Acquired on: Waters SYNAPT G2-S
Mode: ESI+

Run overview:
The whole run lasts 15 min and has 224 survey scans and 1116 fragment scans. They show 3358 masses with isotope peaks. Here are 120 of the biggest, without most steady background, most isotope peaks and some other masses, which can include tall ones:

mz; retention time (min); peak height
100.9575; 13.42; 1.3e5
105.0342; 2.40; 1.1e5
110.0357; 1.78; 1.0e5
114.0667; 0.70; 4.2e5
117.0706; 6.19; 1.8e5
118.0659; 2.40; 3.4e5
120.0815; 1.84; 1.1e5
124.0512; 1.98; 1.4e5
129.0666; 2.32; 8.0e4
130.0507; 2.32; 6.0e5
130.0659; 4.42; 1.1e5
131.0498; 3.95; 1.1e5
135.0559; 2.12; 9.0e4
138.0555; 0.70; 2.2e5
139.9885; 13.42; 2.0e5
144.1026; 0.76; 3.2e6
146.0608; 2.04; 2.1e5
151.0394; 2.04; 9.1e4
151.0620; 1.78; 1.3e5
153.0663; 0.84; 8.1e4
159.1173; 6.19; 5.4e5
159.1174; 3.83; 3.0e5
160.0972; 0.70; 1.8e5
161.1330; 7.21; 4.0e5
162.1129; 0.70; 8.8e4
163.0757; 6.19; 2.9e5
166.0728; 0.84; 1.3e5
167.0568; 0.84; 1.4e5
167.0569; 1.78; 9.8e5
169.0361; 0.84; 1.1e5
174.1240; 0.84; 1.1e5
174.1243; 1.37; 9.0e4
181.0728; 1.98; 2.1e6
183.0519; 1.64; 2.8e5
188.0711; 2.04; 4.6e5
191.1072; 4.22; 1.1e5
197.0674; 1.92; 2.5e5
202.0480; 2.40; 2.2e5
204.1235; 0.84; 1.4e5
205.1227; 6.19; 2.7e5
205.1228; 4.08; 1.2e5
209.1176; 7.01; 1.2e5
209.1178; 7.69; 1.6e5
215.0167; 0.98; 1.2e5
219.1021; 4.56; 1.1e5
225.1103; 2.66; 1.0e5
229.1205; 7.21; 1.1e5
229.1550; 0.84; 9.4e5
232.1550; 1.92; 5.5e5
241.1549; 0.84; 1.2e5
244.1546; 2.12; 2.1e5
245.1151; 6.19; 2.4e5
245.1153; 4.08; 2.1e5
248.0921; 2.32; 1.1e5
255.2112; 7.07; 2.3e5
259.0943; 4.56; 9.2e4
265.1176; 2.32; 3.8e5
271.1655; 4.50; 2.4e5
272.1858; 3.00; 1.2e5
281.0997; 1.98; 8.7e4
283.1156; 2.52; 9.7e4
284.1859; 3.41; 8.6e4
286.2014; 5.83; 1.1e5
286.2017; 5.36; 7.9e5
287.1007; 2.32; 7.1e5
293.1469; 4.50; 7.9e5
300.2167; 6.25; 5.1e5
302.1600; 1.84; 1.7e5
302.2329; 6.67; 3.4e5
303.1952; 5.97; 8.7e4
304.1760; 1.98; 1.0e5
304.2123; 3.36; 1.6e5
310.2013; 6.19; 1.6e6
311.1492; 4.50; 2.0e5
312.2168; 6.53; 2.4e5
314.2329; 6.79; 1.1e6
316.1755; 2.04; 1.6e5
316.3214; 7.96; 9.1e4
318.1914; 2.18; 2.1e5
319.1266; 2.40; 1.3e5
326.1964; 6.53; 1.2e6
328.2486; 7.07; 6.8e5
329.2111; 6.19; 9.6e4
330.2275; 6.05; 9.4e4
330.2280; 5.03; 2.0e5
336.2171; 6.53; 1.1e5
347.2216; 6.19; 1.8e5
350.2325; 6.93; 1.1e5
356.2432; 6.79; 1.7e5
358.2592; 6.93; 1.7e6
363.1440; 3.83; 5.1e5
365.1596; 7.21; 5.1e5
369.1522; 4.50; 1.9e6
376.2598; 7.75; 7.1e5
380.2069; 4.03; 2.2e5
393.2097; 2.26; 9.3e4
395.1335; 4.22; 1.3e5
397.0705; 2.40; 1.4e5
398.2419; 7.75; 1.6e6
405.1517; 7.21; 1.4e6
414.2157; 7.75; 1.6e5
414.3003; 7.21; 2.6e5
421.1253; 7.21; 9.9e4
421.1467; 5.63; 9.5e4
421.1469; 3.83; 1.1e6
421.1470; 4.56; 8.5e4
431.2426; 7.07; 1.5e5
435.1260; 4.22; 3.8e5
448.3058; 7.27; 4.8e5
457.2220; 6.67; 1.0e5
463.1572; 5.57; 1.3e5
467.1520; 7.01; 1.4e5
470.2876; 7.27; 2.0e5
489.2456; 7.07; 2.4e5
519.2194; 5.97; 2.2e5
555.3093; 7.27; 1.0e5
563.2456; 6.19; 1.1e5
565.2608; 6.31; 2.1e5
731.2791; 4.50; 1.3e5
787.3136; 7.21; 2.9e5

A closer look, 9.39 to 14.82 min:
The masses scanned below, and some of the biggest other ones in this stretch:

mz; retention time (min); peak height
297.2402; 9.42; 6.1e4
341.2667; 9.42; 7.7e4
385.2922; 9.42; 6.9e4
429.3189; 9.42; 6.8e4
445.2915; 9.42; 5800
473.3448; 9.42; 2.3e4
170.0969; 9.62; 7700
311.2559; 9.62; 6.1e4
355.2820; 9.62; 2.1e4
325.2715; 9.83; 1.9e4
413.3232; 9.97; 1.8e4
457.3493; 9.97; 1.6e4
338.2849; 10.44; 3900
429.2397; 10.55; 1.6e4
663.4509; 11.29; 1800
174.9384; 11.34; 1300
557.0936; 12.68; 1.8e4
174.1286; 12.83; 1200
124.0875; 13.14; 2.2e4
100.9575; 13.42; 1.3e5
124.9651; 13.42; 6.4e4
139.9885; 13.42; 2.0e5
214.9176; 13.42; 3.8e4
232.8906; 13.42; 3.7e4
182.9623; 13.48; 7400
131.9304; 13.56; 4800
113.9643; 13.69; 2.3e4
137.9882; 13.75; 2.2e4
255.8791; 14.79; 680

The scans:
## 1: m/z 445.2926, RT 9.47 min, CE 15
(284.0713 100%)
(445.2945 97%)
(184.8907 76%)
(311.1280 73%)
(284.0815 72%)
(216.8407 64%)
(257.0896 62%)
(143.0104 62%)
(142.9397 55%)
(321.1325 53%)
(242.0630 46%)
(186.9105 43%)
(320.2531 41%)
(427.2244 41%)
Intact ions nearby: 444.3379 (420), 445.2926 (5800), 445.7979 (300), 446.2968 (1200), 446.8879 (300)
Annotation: Unknown.

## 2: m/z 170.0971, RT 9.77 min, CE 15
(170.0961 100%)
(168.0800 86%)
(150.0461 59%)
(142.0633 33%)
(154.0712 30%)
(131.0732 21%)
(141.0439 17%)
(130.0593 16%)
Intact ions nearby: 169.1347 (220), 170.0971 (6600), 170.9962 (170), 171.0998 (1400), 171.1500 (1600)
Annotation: Ion formula C12H12N+; adduct and structure open. A better scan would help confirm this.

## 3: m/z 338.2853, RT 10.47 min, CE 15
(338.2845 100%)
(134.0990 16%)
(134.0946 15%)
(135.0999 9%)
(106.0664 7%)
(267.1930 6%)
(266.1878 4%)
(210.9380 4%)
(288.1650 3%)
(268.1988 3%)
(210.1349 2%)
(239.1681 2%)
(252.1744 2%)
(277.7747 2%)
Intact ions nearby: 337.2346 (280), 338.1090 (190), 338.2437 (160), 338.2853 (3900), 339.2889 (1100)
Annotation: Tentative composition C24H36N+. A better scan would help confirm this.

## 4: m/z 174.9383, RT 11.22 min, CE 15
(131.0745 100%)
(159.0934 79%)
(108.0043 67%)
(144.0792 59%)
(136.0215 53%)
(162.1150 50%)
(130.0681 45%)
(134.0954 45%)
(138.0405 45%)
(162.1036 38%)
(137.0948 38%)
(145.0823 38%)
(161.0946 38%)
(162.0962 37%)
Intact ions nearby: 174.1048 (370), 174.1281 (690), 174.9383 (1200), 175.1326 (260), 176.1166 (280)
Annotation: Unknown. The spectrum may be mixed.

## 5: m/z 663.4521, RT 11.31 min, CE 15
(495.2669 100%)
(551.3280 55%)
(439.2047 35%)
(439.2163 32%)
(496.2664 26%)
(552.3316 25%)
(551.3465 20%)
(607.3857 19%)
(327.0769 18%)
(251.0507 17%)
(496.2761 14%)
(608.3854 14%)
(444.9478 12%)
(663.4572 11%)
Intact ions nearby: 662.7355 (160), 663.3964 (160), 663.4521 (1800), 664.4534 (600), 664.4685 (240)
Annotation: Ion formula C42H64O4P+; adduct and structure open. Estimated probability 0.97. Class: Organic phosphoric acids and derivatives.
Peak formulas, by exact mass: 327.0769 = C18H16O4P+; 439.2047 = C26H32O4P+; 495.2669 = C30H40O4P+; 551.3280 = C34H48O4P+; 663.4572 = C42H64O4P+ precursor
Ranked candidates for C42H63O4P [M+H]+: Tris(2,4-di-tert-butylphenyl)phosphate, CC(C)(C)c1ccc(OP(=O)(Oc2ccc(C(C)(C)C)cc2C(C)(C)C)Oc2ccc(C(C)(C)C)cc2C(C)(C)C)c(C(C)(C)C)c1 0.43; tris(2,6-ditert-butylphenyl) phosphate, CC(C)(C)c1cccc(C(C)(C)C)c1OP(=O)(Oc1c(C(C)(C)C)cccc1C(C)(C)C)Oc1c(C(C)(C)C)cccc1C(C)(C)C 0.07; tris(2,5-ditert-butylphenyl) phosphate, CC(C)(C)c1ccc(C(C)(C)C)c(OP(=O)(Oc2cc(C(C)(C)C)ccc2C(C)(C)C)Oc2cc(C(C)(C)C)ccc2C(C)(C)C)c1 0.03; something else 0.47

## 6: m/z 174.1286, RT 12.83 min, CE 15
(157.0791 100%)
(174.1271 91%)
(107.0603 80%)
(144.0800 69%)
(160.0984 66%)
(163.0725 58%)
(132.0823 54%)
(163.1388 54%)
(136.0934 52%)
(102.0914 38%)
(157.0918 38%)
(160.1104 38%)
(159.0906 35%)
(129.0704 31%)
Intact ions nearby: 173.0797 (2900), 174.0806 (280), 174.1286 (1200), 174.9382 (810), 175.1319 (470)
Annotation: Losses from the precursor: C3H6 to 132.0823, C2H7N to 129.0704. Small ions: 129.0704 C10H9+. The spectrum may be mixed.

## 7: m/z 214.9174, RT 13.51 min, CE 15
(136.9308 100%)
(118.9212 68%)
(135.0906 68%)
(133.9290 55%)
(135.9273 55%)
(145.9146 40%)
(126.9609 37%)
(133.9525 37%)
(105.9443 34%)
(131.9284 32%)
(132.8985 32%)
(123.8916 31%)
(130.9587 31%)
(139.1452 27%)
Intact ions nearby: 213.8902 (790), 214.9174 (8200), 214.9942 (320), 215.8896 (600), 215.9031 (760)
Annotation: Likely inorganic or metal-containing ion. A better scan would help confirm this. Estimated probability 0.78.

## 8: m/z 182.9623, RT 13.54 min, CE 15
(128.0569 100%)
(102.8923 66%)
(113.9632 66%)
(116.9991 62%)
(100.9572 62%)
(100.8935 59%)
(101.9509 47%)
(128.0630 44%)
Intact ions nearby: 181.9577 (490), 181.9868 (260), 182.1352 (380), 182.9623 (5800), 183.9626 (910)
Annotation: Likely inorganic or metal-containing ion. A better scan would help confirm this. Estimated probability 0.78.

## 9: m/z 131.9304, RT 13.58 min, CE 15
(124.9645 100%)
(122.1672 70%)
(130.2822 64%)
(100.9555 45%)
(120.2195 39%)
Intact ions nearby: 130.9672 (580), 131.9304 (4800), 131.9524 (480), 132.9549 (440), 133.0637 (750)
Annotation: Likely inorganic or metal-containing ion. A better scan would help confirm this. Estimated probability 0.78.

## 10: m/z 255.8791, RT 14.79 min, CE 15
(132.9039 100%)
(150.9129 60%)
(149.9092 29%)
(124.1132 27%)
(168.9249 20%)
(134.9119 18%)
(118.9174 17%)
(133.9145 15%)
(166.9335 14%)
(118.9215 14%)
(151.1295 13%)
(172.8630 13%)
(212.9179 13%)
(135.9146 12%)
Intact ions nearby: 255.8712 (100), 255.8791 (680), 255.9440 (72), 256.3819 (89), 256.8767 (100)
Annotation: No confident match or formula.

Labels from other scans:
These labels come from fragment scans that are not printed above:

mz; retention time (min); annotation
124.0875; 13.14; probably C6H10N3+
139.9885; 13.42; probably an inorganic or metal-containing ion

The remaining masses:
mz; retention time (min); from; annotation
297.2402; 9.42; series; likely a PEG-type polymer or detergent, one of a series 44.026 Da apart in neutral mass
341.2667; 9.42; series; likely a PEG-type polymer or detergent, one of a series 44.026 Da apart in neutral mass
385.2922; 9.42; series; likely a PEG-type polymer or detergent, one of a series 44.026 Da apart in neutral mass
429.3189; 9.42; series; likely a PEG-type polymer or detergent, one of a series 44.026 Da apart in neutral mass
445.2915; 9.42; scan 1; not assigned
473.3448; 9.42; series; likely a PEG-type polymer or detergent, one of a series 44.026 Da apart in neutral mass
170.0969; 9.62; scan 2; probably C12H12N+
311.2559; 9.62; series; likely a PEG-type polymer or detergent, one of a series 44.026 Da apart in neutral mass
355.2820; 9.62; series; likely a PEG-type polymer or detergent, one of a series 44.026 Da apart in neutral mass
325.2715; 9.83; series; likely a PEG-type polymer or detergent, one of a series 44.026 Da apart in neutral mass
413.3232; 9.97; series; likely a PEG-type polymer or detergent, one of a series 44.026 Da apart in neutral mass
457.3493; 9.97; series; likely a PEG-type polymer or detergent, one of a series 44.026 Da apart in neutral mass
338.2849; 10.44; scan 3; tentatively C24H36N+
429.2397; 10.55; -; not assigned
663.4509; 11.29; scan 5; C42H64O4P+
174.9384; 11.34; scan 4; not assigned
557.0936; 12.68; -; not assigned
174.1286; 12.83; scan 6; not assigned
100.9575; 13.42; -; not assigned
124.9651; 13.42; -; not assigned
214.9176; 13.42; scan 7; probably an inorganic or metal-containing ion
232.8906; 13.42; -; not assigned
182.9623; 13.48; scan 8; probably an inorganic or metal-containing ion
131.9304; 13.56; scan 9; probably an inorganic or metal-containing ion
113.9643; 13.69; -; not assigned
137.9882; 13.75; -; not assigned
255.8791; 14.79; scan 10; not assigned